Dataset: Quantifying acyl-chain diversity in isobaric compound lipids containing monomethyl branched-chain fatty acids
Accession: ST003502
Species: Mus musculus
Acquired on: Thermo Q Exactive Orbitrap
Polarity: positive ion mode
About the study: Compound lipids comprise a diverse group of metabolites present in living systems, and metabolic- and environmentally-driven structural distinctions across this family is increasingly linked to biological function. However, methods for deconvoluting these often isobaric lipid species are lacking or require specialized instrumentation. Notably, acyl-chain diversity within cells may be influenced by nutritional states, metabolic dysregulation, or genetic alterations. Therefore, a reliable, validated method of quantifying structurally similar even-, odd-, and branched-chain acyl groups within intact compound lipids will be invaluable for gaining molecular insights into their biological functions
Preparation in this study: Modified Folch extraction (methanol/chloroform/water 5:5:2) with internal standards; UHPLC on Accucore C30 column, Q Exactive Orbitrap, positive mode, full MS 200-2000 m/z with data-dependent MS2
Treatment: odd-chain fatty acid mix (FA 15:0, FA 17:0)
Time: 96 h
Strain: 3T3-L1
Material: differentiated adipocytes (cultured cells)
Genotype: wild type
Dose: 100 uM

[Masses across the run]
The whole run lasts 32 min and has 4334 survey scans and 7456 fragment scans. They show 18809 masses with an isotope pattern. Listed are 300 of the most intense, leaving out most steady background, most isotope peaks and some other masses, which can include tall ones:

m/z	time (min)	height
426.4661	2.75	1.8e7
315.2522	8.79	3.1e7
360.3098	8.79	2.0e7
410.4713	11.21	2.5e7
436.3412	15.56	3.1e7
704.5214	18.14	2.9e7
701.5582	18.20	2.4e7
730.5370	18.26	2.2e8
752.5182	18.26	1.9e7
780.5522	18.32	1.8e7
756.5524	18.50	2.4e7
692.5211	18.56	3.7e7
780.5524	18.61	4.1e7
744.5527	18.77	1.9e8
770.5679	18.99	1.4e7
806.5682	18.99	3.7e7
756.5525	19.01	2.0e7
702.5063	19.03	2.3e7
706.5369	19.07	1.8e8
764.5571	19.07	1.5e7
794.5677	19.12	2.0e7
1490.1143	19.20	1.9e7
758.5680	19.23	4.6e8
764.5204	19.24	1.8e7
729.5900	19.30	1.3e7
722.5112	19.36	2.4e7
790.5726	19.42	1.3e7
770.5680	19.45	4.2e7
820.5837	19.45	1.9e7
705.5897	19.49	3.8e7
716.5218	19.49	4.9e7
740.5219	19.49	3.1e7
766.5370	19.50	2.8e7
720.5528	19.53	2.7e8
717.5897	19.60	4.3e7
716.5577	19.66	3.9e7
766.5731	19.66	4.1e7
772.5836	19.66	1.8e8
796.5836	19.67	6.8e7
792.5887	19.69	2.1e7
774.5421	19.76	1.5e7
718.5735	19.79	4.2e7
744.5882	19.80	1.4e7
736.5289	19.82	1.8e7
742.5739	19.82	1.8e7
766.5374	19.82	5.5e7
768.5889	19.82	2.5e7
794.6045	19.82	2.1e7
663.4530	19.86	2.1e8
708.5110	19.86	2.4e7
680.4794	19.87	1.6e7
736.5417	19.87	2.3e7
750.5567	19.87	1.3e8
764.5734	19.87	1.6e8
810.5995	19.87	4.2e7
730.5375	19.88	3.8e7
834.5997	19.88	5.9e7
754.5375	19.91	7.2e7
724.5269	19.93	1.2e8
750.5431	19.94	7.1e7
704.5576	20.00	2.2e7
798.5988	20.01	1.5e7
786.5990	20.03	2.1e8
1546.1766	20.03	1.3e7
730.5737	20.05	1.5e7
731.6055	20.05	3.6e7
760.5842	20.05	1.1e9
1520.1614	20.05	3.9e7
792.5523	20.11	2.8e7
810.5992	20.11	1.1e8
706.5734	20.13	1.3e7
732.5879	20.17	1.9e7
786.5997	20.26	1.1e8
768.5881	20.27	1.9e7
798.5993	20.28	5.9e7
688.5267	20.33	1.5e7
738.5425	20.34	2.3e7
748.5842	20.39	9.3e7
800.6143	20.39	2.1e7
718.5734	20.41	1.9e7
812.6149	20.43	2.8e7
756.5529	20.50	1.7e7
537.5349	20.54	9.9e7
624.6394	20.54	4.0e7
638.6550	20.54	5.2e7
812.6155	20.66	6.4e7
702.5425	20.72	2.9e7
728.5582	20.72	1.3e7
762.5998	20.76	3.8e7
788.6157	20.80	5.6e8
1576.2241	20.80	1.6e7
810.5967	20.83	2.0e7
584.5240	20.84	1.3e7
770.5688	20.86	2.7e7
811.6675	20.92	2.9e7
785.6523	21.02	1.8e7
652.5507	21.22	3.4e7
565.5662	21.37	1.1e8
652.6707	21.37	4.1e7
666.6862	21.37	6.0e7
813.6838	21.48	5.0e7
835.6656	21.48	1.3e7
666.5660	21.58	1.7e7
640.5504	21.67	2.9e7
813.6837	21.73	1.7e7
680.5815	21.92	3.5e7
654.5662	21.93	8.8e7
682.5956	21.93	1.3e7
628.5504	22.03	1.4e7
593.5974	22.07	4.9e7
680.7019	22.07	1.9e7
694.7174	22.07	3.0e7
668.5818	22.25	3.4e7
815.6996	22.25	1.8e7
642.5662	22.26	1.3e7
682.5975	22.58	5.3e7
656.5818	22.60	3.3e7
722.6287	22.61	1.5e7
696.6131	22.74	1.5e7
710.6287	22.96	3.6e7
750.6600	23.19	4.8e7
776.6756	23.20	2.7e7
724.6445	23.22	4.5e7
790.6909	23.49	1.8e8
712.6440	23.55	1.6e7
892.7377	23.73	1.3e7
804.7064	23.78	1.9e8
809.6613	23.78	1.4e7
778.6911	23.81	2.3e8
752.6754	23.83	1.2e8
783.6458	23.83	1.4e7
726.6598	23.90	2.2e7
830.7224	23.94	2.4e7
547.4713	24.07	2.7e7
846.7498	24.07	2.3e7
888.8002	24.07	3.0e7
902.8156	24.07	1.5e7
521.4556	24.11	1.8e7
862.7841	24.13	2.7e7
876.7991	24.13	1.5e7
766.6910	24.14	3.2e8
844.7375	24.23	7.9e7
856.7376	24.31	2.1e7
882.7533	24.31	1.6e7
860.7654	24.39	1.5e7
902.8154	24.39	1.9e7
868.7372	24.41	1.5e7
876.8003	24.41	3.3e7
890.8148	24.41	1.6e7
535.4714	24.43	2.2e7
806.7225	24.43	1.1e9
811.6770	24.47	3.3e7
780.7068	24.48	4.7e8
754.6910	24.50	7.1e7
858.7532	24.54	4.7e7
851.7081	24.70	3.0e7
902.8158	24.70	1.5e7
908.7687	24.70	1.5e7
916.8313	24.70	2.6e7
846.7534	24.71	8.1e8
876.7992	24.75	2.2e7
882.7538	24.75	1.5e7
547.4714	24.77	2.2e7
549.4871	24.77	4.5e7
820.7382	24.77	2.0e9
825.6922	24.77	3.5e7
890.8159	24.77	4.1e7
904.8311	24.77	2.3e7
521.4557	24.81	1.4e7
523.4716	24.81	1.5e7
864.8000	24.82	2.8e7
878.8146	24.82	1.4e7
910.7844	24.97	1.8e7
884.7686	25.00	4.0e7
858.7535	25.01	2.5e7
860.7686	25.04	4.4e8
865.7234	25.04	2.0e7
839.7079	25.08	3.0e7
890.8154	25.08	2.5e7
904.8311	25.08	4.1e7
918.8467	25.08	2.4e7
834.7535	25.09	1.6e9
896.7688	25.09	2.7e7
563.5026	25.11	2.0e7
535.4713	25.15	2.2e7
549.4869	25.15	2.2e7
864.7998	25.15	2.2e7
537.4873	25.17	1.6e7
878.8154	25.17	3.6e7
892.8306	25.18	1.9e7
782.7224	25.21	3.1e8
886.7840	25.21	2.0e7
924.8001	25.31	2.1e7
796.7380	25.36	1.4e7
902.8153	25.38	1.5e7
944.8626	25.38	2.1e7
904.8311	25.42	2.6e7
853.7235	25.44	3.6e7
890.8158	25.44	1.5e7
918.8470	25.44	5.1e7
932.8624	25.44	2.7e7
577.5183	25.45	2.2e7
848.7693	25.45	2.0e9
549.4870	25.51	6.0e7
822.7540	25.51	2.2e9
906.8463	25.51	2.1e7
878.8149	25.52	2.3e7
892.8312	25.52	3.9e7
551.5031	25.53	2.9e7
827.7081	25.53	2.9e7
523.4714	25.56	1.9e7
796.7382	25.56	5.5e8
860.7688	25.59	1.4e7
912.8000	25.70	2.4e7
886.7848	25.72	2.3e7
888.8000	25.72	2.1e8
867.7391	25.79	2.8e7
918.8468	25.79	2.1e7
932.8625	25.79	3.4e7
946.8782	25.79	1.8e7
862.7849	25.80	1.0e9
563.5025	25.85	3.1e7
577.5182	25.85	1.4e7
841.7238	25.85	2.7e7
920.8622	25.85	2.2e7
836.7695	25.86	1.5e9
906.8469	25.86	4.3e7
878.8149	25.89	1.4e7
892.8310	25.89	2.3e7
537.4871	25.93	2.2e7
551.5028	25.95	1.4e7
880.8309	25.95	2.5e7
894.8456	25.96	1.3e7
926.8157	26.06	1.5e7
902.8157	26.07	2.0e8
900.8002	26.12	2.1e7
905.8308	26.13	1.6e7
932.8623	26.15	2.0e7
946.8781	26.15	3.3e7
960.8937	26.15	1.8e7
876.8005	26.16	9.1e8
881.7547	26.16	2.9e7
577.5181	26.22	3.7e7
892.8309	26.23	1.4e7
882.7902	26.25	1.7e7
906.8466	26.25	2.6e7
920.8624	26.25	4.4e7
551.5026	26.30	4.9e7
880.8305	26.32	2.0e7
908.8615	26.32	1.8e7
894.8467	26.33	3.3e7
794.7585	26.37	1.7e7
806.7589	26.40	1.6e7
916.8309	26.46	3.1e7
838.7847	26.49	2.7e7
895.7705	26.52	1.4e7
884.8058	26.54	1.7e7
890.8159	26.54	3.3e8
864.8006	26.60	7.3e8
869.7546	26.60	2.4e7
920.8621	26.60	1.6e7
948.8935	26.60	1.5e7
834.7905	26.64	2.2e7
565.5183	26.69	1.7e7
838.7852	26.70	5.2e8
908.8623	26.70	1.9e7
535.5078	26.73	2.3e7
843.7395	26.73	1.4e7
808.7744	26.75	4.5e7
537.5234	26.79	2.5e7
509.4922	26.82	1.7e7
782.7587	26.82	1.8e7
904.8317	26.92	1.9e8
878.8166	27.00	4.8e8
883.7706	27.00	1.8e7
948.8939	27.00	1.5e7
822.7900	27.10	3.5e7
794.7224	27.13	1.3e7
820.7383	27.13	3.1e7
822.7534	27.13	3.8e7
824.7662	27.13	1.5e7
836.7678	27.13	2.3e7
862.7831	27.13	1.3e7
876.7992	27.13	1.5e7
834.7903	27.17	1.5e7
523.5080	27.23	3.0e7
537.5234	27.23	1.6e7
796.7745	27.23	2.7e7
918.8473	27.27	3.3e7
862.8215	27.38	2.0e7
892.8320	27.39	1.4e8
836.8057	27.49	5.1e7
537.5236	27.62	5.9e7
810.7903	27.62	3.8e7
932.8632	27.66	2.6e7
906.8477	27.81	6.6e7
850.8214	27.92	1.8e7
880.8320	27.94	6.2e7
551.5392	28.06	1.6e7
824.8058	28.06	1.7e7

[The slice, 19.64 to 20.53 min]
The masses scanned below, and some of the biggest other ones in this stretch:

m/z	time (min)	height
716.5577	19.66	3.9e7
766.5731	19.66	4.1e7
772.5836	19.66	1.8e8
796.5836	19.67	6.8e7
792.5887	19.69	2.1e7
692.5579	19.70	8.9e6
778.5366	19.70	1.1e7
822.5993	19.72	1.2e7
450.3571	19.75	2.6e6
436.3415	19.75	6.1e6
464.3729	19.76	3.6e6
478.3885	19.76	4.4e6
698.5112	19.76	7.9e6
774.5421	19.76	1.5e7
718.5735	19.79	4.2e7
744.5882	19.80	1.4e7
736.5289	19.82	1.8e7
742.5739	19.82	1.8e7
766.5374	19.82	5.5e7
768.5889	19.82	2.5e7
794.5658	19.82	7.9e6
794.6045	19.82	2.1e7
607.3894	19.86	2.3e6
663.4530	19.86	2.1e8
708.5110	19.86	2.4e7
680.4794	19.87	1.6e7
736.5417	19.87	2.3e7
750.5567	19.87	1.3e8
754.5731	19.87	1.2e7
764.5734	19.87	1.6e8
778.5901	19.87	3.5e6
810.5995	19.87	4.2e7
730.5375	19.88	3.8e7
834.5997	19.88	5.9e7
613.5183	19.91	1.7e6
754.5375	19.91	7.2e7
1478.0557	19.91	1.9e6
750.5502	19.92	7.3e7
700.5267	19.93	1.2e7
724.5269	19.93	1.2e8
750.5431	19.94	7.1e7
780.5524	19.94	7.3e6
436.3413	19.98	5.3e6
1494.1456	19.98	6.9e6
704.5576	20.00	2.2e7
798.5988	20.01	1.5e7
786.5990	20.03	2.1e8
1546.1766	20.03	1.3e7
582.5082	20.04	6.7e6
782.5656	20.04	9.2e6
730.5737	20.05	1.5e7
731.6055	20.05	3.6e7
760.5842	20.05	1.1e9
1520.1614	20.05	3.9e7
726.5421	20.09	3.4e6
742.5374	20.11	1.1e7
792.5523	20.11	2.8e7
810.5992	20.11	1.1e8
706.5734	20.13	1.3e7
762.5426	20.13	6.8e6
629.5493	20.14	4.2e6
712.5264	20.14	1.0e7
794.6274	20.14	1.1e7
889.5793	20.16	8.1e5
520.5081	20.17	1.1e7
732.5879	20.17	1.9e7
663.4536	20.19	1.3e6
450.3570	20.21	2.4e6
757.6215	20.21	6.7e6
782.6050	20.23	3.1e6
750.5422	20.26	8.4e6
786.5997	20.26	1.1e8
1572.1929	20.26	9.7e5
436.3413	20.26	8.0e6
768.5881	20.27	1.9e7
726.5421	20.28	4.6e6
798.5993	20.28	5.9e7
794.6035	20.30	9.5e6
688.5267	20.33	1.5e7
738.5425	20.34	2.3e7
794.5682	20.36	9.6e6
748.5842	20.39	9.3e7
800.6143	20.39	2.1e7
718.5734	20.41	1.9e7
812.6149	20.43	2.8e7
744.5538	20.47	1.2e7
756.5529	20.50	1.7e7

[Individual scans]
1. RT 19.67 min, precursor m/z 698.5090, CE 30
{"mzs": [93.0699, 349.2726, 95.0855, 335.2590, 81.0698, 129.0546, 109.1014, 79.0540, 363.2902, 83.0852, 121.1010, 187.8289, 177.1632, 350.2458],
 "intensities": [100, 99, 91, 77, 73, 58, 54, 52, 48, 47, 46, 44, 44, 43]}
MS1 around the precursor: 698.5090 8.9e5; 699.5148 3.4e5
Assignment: Composition C39H73NO7P+; not identified further. (p = 0.96). Class: Glycerophospholipids. A better scan would help confirm this.
Peak assignments: 363.2902 C26H37N+• | 349.2726 C22H37O3+ | 335.2590 C24H33N+• | 177.1632 C13H21+ | 129.0546 C6H9O3+ | 121.1010 C9H13+ | 109.1014 C8H13+ | 95.0855 C7H11+ | 93.0699 C7H9+ | 83.0852 C6H11+ | 81.0698 C6H9+ | 79.0540 C6H7+

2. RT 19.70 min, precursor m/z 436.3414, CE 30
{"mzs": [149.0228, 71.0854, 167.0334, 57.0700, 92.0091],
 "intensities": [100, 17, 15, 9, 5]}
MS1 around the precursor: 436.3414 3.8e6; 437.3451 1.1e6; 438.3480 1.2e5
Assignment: Likely formula C26H42O4 ([M+NH4]+, ion C26H46NO4+). (p = 0.93). Class: Benzene and substituted derivatives.
Possible structures for C26H42O4 [M+NH4]+ (probability): Dinonyl phthalate, CCCCCCCCCOC(=O)c1ccccc1C(=O)OCCCCCCCCC, p=0.11 | Octyl decyl phthalate, CCCCCCCCCCOC(=O)c1ccccc1C(=O)OCCCCCCCC, p=0.05 | 1-O-heptyl 2-O-undecyl benzene-1,2-dicarboxylate, CCCCCCCCCCCOC(=O)c1ccccc1C(=O)OCCCCCCC, p=0.04 | bis(2-ethylheptyl) benzene-1,2-dicarboxylate, CCCCCC(CC)COC(=O)c1ccccc1C(=O)OCC(CC)CCCCC, p=0.03 | something else, p=0.77
Peak assignments: 167.0334 C8H7O4+ | 149.0228 C8H5O3+ | 71.0854 C5H11+ | 57.0700 C4H9+

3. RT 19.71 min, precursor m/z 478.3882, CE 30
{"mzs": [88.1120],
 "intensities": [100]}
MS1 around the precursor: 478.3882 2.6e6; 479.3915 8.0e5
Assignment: Tentative composition C29H52NO4+. (p = 0.81).
Peak assignments: 88.1120 C5H14N+

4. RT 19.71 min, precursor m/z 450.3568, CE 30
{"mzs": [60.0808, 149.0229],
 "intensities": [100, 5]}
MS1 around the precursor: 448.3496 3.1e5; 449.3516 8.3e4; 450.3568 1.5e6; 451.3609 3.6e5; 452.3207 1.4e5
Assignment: Composition C27H48NO4+; not identified further. A better scan would help confirm this. (p = 0.95).
Peak assignments: 149.0229 C8H5O3+ | 60.0808 C3H10N+

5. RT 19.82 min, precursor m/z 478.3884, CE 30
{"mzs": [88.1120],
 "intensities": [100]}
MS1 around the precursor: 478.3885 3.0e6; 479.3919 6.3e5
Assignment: Tentative composition C29H52NO4+. (p = 0.83). Class: Steroids and steroid derivatives.
Peak assignments: 88.1120 C5H14N+

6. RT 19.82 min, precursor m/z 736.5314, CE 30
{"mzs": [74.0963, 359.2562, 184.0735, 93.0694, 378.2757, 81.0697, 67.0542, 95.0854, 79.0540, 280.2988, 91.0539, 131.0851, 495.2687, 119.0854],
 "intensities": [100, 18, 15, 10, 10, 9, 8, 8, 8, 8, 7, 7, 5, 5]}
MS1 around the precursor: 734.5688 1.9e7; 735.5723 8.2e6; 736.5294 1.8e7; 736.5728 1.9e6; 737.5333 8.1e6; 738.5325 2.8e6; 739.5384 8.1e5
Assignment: A weak lead: HexCer 34:2;O3, C40H75NO9, [M+Na]+. This spectrum alone may not be enough to confirm it. (p = 0.57).
Peak assignments: 359.2562 C23H35O3+ | 280.2988 C19H38N+ | 131.0851 C10H11+ | 119.0854 C9H11+ | 95.0854 C7H11+ | 93.0694 C7H9+ | 91.0539 C7H7+ | 81.0697 C6H9+ | 79.0540 C6H7+ | 74.0963 C4H12N+ | 67.0542 C5H7+

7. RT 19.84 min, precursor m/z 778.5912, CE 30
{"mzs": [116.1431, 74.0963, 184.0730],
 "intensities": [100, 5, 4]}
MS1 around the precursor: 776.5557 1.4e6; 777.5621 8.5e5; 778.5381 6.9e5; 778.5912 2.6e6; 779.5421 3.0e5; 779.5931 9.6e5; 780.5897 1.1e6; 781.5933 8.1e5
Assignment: Low-mass fragments fit 116.1431 C7H18N+, 74.0963 C4H12N+.

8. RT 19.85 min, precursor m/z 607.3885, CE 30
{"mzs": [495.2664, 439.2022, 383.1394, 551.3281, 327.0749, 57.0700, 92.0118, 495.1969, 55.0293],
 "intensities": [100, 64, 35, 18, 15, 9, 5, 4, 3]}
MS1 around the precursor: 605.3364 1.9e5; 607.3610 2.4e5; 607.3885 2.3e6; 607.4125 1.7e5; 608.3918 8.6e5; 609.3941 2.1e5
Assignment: Likely formula C38H55O4P ([M+H]+, ion C38H56O4P+). (p = 0.86).
Possible structures for C38H55O4P [M+H]+ (probability): CC(C)(C)c1ccc(OP(=O)(Oc2ccc(C(C)(C)C)cc2C(C)(C)C)Oc2ccc(C(C)(C)C)cc2C(C)(C)C)cc1 (in silico), p=0.16 | (2-tert-butylphenyl) bis(2,4-ditert-butylphenyl) phosphate, CC(C)(C)c1ccc(OP(=O)(Oc2ccccc2C(C)(C)C)Oc2ccc(C(C)(C)C)cc2C(C)(C)C)c(C(C)(C)C)c1, p=0.04 | something else, p=0.80
Peak assignments: 551.3281 C34H48O4P+ loss of C4H8 | 439.2022 C26H32O4P+ | 383.1394 C22H24O4P+ | 57.0700 C4H9+

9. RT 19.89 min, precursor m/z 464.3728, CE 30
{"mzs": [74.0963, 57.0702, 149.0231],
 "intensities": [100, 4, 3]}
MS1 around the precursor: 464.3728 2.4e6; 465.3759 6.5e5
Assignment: Tentative composition C28H50NO4+. (p = 0.78).
Peak assignments: 74.0963 C4H12N+

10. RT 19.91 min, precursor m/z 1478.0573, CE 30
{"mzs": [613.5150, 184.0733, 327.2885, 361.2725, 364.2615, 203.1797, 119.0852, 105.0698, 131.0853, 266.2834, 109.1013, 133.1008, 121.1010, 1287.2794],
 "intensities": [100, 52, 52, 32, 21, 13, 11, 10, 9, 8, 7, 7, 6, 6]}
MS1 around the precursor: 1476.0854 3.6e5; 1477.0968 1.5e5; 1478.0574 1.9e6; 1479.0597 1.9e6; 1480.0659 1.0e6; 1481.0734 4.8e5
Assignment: Low-mass fragments fit 133.1008 C10H13+, 131.0853 C10H11+, 121.1010 C9H13+, 119.0852 C9H11+, 109.1013 C8H13+, 105.0698 C8H9+.

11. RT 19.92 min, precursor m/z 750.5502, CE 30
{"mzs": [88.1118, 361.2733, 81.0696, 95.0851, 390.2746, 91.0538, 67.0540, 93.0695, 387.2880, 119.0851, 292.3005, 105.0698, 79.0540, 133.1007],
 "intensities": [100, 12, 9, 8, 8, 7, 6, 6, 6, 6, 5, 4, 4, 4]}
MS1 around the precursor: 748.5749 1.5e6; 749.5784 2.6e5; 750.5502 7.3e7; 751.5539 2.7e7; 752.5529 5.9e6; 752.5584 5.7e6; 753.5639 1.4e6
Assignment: Formula candidates: C43H76NO9+, score 0.90. The first would be C43H75NO9 as [M+H]+. Assuming C43H76NO9+: fragment formulas: 387.2880 C25H39O3+, 361.2733 C23H37O3+, 119.0851 C9H11+, 105.0698 C8H9+, 95.0851 C7H11+, 93.0695 C7H9+, 91.0538 C7H7+, 88.1118 C5H14N+, 81.0696 C6H9+, 79.0540 C6H7+, 67.0540 C5H7+.

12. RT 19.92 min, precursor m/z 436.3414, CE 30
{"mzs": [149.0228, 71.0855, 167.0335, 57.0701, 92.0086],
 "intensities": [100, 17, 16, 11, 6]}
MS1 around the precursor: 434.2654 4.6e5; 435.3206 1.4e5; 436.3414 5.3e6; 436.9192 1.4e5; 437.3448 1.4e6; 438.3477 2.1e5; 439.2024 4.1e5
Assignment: Likely formula C26H42O4 ([M+NH4]+, ion C26H46NO4+). (p = 0.93). Class: Benzene and substituted derivatives.
Possible structures for C26H42O4 [M+NH4]+ (probability): Dinonyl phthalate, CCCCCCCCCOC(=O)c1ccccc1C(=O)OCCCCCCCCC, p=0.11 | Octyl decyl phthalate, CCCCCCCCCCOC(=O)c1ccccc1C(=O)OCCCCCCCC, p=0.05 | 1-O-heptyl 2-O-undecyl benzene-1,2-dicarboxylate, CCCCCCCCCCCOC(=O)c1ccccc1C(=O)OCCCCCCC, p=0.04 | bis(2-ethylheptyl) benzene-1,2-dicarboxylate, CCCCCC(CC)COC(=O)c1ccccc1C(=O)OCC(CC)CCCCC, p=0.03 | something else, p=0.77
Peak assignments: 167.0335 C8H7O4+ | 149.0228 C8H5O3+ | 71.0855 C5H11+ | 57.0701 C4H9+

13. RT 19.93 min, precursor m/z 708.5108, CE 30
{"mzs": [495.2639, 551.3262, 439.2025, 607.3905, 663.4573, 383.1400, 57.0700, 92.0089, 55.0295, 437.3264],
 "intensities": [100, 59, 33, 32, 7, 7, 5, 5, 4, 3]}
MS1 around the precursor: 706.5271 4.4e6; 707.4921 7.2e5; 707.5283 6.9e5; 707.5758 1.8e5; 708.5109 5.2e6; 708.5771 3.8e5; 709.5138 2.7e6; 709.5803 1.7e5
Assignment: Low-mass fragments fit 57.0700 C4H9+. Formula candidates: C44H71NO4P+, score 0.24.

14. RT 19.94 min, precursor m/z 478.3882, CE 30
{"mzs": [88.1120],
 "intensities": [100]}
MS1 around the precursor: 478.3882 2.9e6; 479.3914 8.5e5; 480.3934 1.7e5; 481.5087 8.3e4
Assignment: Tentative composition C29H52NO4+. (p = 0.78). Class: Steroids and steroid derivatives.
Peak assignments: 88.1120 C5H14N+

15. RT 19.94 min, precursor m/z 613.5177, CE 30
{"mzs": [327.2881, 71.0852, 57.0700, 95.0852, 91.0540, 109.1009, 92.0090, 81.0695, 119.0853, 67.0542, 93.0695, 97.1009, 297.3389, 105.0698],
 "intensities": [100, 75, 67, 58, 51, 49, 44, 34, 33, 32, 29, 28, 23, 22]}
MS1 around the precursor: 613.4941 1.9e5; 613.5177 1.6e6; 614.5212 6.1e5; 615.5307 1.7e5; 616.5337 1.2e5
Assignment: Tentative composition C40H69O4+.
Peak assignments: 327.2881 C20H39O3+ | 119.0853 C9H11+ | 109.1009 C8H13+ | 105.0698 C8H9+ | 97.1009 C7H13+ | 95.0852 C7H11+ | 93.0695 C7H9+ | 91.0540 C7H7+ | 81.0695 C6H9+ | 71.0852 C5H11+ | 67.0542 C5H7+ | 57.0700 C4H9+

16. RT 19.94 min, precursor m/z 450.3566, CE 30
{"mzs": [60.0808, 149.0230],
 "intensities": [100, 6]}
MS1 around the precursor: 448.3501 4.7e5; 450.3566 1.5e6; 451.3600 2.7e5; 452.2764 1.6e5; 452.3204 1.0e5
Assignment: Tentative composition C27H48NO4+. (p = 0.51).
Peak assignments: 149.0230 C8H5O3+ | 60.0808 C3H10N+

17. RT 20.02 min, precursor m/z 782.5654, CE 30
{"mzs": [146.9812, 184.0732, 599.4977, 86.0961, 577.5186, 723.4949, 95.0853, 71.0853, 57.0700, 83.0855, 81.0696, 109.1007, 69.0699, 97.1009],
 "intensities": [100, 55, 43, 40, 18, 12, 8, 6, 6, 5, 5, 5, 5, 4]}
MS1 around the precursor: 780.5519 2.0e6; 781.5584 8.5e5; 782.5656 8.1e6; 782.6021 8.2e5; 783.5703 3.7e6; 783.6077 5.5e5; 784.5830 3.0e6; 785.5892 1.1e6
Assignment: [M+Na]+ of PC 34:1, C42H82NO8P. (p = 0.92).
Peak assignments: 599.4977 C37H68NaO4+ | 577.5186 C37H69O4+ | 146.9812 C2H5NaO4P+ | 109.1007 C8H13+ | 97.1009 C7H13+ | 95.0853 C7H11+ | 86.0961 C5H12N+ | 83.0855 C6H11+ | 81.0696 C6H9+ | 71.0853 C5H11+ | 69.0699 C5H9+ | 57.0700 C4H9+

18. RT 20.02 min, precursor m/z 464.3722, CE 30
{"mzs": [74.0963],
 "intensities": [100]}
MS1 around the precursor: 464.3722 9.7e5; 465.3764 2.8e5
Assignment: Tentative composition C28H50NO4+. (p = 0.78).
Peak assignments: 74.0963 C4H12N+

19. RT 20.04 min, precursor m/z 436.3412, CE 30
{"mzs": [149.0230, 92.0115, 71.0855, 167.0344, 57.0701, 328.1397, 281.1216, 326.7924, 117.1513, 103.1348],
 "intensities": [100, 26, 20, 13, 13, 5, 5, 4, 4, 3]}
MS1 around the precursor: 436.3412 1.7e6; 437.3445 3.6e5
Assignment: Tentative composition C26H46NO4+. Another ion of the same compound would help confirm this. (p = 0.89).
Peak assignments: 167.0344 C8H7O4+ | 149.0230 C8H5O3+ | 71.0855 C5H11+ | 57.0701 C4H9+

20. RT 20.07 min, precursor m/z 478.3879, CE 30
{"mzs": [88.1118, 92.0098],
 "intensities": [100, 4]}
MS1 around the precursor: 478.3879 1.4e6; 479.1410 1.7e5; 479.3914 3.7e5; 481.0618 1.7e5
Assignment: Tentative composition C29H52NO4+. (p = 0.82). Class: Steroids and steroid derivatives.
Peak assignments: 88.1118 C5H14N+

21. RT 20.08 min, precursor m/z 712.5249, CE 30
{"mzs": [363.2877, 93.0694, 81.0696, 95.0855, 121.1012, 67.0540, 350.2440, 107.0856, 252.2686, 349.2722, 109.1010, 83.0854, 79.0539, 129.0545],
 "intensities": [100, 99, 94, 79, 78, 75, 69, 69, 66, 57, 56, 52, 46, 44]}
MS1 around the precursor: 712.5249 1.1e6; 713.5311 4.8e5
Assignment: Tentative composition C40H75NO7P+. (p = 0.83). Class: Glycerophospholipids.
Peak assignments: 363.2877 C23H39O3+ | 350.2440 C17H37NO4P+ | 349.2722 C22H37O3+ | 252.2686 C17H34N+ | 129.0545 C6H9O3+ | 121.1012 C9H13+ | 109.1010 C8H13+ | 107.0856 C8H11+ | 95.0855 C7H11+ | 93.0694 C7H9+ | 83.0854 C6H11+ | 81.0696 C6H9+ | 79.0539 C6H7+ | 67.0540 C5H7+

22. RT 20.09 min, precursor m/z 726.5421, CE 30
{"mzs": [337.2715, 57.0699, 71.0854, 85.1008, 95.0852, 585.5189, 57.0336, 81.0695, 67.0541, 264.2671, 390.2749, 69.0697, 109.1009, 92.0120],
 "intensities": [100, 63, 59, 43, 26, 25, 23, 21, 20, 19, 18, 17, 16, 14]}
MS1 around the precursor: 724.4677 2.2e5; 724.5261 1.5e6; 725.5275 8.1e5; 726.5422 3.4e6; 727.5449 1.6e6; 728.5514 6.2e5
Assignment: Composition C41H77NO7P+; not identified further. (p = 0.96). Class: Glycerophospholipids.
Peak assignments: 390.2749 C20H41NO4P+ | 264.2671 C18H34N+ | 109.1009 C8H13+ | 95.0852 C7H11+ | 85.1008 C6H13+ | 81.0695 C6H9+ | 71.0854 C5H11+ | 69.0697 C5H9+ | 67.0541 C5H7+ | 57.0699 C4H9+ | 57.0336 C3H5O+

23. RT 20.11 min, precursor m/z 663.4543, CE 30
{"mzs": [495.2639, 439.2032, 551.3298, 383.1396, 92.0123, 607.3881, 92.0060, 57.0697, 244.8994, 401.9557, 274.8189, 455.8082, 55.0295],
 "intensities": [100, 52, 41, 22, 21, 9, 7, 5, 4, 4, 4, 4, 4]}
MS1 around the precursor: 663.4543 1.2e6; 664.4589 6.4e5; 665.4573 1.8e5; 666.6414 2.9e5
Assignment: [M+H]+ of C42H63O4P, probably Tris(2,4-di-tert-butylphenyl)phosphate, CC(C)(C)c1ccc(OP(=O)(Oc2ccc(C(C)(C)C)cc2C(C)(C)C)Oc2ccc(C(C)(C)C)cc2C(C)(C)C)c(C(C)(C)C)c1. (p = 0.76). Class: Organic phosphoric acids and derivatives.
Possible structures for C42H63O4P [M+H]+ (probability): Tris(2,4-di-tert-butylphenyl)phosphate, CC(C)(C)c1ccc(OP(=O)(Oc2ccc(C(C)(C)C)cc2C(C)(C)C)Oc2ccc(C(C)(C)C)cc2C(C)(C)C)c(C(C)(C)C)c1, p=0.76 | tris(3,5-ditert-butylphenyl) phosphate, CC(C)(C)c1cc(OP(=O)(Oc2cc(C(C)(C)C)cc(C(C)(C)C)c2)Oc2cc(C(C)(C)C)cc(C(C)(C)C)c2)cc(C(C)(C)C)c1, p=0.04 | something else, p=0.20
Peak assignments: 607.3881 C38H56O4P+ loss of C4H8 | 495.2639 C30H40O4P+ | 439.2032 C26H32O4P+ | 383.1396 C22H24O4P+ | 57.0697 C4H9+

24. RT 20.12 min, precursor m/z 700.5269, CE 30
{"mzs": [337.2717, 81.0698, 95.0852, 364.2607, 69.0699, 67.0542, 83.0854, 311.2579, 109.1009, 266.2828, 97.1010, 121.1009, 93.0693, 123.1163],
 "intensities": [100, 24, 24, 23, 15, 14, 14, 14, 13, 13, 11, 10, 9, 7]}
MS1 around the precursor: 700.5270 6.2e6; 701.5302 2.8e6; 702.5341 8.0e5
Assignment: Composition C39H75NO7P+; not identified further. (p = 1.00). Class: Glycerophospholipids.
Peak assignments: 364.2607 C18H39NO4P+ | 311.2579 C19H35O3+ | 266.2828 C18H36N+ | 123.1163 C9H15+ | 121.1009 C9H13+ | 109.1009 C8H13+ | 97.1010 C7H13+ | 95.0852 C7H11+ | 93.0693 C7H9+ | 83.0854 C6H11+ | 81.0698 C6H9+ | 69.0699 C5H9+ | 67.0542 C5H7+

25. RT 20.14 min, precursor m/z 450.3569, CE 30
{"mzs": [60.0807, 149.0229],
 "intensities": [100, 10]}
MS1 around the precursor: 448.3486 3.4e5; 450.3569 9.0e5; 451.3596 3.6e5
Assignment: Tentative composition C27H48NO4+. (p = 0.51).
Peak assignments: 149.0229 C8H5O3+ | 60.0807 C3H10N+

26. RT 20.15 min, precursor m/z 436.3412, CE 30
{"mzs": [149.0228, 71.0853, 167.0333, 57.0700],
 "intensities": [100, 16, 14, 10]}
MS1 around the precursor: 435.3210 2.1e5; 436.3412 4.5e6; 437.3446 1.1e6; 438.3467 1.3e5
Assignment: Likely formula C26H42O4 ([M+NH4]+, ion C26H46NO4+). (p = 0.93). Class: Benzene and substituted derivatives.
Possible structures for C26H42O4 [M+NH4]+ (probability): Dinonyl phthalate, CCCCCCCCCOC(=O)c1ccccc1C(=O)OCCCCCCCCC, p=0.11 | Octyl decyl phthalate, CCCCCCCCCCOC(=O)c1ccccc1C(=O)OCCCCCCCC, p=0.05 | 1-O-heptyl 2-O-undecyl benzene-1,2-dicarboxylate, CCCCCCCCCCCOC(=O)c1ccccc1C(=O)OCCCCCCC, p=0.04 | bis(2-ethylheptyl) benzene-1,2-dicarboxylate, CCCCCC(CC)COC(=O)c1ccccc1C(=O)OCC(CC)CCCCC, p=0.03 | something else, p=0.77
Peak assignments: 167.0333 C8H7O4+ | 149.0228 C8H5O3+ | 71.0853 C5H11+ | 57.0700 C4H9+

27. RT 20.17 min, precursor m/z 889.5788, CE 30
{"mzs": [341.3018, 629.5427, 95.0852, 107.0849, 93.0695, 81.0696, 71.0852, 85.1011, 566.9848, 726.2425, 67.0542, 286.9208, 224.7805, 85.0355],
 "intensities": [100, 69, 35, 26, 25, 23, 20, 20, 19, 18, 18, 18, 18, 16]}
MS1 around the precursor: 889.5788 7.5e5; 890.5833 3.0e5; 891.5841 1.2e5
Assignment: Tentative composition C47H86O13P+.

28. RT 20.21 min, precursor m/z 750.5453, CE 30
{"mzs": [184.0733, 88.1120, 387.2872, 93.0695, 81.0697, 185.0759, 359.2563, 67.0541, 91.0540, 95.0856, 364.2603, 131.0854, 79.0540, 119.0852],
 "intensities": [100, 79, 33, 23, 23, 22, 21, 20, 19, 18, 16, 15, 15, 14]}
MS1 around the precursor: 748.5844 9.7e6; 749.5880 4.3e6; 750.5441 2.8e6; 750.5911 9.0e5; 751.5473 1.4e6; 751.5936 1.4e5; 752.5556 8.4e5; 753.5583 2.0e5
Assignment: Composition C43H77NO7P+; not identified further. (p = 0.91). Class: Glycerophospholipids.
Peak assignments: 387.2872 C25H39O3+ | 364.2603 C18H39NO4P+ | 359.2563 C23H35O3+ | 184.0733 C5H15NO4P+ | 131.0854 C10H11+ | 119.0852 C9H11+ | 95.0856 C7H11+ | 93.0695 C7H9+ | 91.0540 C7H7+ | 88.1120 C5H14N+ | 81.0697 C6H9+ | 79.0540 C6H7+ | 67.0541 C5H7+

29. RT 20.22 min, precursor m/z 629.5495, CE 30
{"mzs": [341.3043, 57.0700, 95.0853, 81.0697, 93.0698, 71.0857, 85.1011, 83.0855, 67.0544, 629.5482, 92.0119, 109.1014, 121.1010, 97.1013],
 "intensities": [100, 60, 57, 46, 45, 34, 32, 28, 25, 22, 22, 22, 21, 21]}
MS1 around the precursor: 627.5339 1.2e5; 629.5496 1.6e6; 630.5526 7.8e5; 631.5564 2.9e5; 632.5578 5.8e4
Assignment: Tentative composition C41H73O4+. (p = 0.74).
Peak assignments: 629.5482 C41H73O4+ (precursor) | 341.3043 C21H41O3+ | 121.1010 C9H13+ | 109.1014 C8H13+ | 97.1013 C7H13+ | 95.0853 C7H11+ | 93.0698 C7H9+ | 85.1011 C6H13+ | 83.0855 C6H11+ | 81.0697 C6H9+ | 71.0857 C5H11+ | 67.0544 C5H7+ | 57.0700 C4H9+

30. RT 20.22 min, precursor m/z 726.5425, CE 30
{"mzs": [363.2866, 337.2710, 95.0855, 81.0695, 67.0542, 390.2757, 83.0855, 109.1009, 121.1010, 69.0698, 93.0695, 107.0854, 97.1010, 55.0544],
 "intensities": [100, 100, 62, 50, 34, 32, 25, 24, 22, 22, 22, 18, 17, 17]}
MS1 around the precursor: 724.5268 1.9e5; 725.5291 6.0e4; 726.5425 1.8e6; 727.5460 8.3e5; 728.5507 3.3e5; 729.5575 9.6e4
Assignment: Composition C41H77NO7P+; not identified further. (p = 1.00). Class: Glycerophospholipids.
Peak assignments: 390.2757 C20H41NO4P+ | 121.1010 C9H13+ | 109.1009 C8H13+ | 107.0854 C8H11+ | 97.1010 C7H13+ | 95.0855 C7H11+ | 93.0695 C7H9+ | 83.0855 C6H11+ | 81.0695 C6H9+ | 69.0698 C5H9+ | 67.0542 C5H7+ | 55.0544 C4H7+

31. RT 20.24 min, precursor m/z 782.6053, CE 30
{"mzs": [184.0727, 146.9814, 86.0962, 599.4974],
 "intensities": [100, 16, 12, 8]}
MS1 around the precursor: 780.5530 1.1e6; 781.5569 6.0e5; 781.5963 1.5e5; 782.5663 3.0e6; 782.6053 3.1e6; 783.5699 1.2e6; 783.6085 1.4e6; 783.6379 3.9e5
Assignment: Tentative composition C45H85NO7P+. This spectrum alone may not be enough to confirm it. (p = 0.71).
Peak assignments: 184.0727 C5H15NO4P+ | 86.0962 C5H12N+

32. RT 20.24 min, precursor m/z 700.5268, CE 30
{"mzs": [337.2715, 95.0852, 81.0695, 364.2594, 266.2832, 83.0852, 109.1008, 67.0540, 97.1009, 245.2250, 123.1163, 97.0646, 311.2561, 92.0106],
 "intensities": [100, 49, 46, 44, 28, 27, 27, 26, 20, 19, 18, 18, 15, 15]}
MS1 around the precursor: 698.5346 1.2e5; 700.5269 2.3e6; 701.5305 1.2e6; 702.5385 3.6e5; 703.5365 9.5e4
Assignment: Composition C39H75NO7P+; not identified further. (p = 1.00). Class: Glycerophospholipids.
Peak assignments: 364.2594 C18H39NO4P+ | 266.2832 C18H36N+ | 245.2250 C18H29+ | 123.1163 C9H15+ | 109.1008 C8H13+ | 97.1009 C7H13+ | 97.0646 C6H9O+ | 95.0852 C7H11+ | 83.0852 C6H11+ | 81.0695 C6H9+ | 67.0540 C5H7+

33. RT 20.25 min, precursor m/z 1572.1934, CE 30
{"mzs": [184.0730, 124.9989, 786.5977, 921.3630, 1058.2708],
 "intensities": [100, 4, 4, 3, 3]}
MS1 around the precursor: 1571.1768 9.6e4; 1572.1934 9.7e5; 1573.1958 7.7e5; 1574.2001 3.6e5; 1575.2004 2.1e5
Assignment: Probably PC 36:2, C44H84NO8P, as [2M+H]+. Another ion of the same compound would help confirm this. (p = 0.87).
Peak assignments: 184.0730 C5H15NO4P+ | 124.9989 C2H6O4P+

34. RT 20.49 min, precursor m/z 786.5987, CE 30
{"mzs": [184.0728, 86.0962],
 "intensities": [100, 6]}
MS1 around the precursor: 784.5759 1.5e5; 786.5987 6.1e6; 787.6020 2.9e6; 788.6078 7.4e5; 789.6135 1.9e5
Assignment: This mass peaks at the same time as that of scan 33, and the two masses fit one molecule, C44H84NO8P, as [2M+H]+ there and [M+H]+ here. So this ion is probably C44H85NO8P+.
Peak assignments: 184.0728 C5H15NO4P+ | 86.0962 C5H12N+

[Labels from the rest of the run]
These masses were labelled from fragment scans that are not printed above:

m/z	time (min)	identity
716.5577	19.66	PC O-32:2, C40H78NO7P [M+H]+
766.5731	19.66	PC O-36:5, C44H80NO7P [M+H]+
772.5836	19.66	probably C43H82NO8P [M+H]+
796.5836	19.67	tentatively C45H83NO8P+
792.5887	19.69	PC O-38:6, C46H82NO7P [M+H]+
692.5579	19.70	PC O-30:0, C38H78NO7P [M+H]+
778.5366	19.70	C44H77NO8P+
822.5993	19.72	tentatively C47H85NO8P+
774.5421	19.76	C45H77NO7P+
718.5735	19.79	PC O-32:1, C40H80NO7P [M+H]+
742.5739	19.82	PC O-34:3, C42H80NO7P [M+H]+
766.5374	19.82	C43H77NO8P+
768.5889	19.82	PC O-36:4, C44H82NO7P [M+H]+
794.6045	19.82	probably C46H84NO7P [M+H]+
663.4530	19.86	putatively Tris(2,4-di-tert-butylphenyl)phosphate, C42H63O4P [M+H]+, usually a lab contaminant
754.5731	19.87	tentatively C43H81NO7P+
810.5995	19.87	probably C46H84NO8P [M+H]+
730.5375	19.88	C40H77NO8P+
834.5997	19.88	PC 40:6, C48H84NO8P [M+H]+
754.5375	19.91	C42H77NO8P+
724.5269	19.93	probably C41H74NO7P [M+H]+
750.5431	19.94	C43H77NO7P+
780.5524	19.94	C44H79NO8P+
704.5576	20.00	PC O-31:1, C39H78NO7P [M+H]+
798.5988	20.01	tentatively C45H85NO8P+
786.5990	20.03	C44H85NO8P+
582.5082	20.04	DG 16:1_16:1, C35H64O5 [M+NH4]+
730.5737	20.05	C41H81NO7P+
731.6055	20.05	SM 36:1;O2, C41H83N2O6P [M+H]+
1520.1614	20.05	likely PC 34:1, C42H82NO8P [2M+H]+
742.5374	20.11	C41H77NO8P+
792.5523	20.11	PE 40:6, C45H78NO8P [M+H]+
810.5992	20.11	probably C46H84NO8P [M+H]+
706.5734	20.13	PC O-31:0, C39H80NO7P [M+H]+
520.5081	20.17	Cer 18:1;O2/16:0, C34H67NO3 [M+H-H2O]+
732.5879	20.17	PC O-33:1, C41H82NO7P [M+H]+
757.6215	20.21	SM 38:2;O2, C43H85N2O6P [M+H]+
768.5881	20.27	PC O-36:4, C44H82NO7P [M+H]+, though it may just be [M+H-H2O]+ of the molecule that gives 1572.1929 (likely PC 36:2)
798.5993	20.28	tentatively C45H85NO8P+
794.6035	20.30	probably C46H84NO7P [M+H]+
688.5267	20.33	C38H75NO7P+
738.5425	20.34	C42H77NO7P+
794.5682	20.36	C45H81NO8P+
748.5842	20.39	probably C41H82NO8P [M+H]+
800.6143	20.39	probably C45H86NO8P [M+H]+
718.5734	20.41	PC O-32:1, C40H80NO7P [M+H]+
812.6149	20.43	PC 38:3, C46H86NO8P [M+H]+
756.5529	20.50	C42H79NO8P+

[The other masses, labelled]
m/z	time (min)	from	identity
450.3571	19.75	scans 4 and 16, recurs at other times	probably C27H48NO4+ (perhaps background, or a peak's tail)
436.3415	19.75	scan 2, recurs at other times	probably C26H42O4 [M+NH4]+ (perhaps background, or a peak's tail)
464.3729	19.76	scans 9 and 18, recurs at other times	tentatively C28H50NO4+ (perhaps background, or a peak's tail)
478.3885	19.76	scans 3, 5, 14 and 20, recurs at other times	tentatively C29H52NO4+ (perhaps background, or a peak's tail)
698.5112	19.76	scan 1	probably C39H73NO7P+
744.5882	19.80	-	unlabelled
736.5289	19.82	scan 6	tentatively HexCer 34:2;O3, C40H75NO9 [M+Na]+
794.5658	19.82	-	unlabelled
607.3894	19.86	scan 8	probably C38H55O4P [M+H]+
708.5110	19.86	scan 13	unlabelled
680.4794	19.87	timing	probably [M+NH4]+ of the molecule that gives 663.4530 (putatively Tris(2,4-di-tert-butylphenyl)phosphate), usually a lab contaminant
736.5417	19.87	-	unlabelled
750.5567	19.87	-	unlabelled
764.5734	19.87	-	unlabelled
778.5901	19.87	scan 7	unlabelled
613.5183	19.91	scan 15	tentatively C40H69O4+
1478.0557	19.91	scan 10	unlabelled
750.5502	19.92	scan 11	unlabelled
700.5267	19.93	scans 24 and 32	C39H75NO7P+
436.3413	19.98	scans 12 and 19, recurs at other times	probably C26H42O4 [M+NH4]+ (perhaps background, or a peak's tail)
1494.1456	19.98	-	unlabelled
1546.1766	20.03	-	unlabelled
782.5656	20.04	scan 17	PC 34:1, C42H82NO8P [M+Na]+
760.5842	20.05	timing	probably [M+H]+ of the molecule that gives 782.5656 (PC 34:1)
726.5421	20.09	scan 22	C41H77NO7P+
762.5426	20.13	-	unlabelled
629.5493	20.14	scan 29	tentatively C41H73O4+
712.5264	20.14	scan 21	tentatively C40H75NO7P+
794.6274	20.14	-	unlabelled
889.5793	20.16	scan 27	tentatively C47H86O13P+
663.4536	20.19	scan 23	likely Tris(2,4-di-tert-butylphenyl)phosphate, C42H63O4P [M+H]+, usually a lab contaminant
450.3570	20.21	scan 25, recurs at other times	tentatively C27H48NO4+ (perhaps background, or a peak's tail)
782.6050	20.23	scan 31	tentatively C45H85NO7P+
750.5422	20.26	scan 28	C43H77NO7P+
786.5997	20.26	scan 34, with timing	probably [M+H]+ of the molecule that gives 1572.1929 (likely PC 36:2)
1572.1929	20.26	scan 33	likely PC 36:2, C44H84NO8P [2M+H]+
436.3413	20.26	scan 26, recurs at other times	probably C26H42O4 [M+NH4]+ (perhaps background, or a peak's tail)
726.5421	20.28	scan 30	C41H77NO7P+
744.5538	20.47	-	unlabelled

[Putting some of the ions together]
- At 19.86 min, 2 masses probably come from one molecule, putatively Tris(2,4-di-tert-butylphenyl)phosphate (C42H63O4P), usually a lab contaminant: 663.4530 [M+H]+ and 680.4794 [M+NH4]+.
- At 20.04 min, 2 masses probably come from one molecule, PC 34:1 (C42H82NO8P): 782.5656 [M+Na]+ and 760.5842 [M+H]+.
- At 20.26 min, 2 masses probably come from one molecule, likely PC 36:2 (C44H84NO8P): 1572.1929 [2M+H]+ and 786.5997 [M+H]+.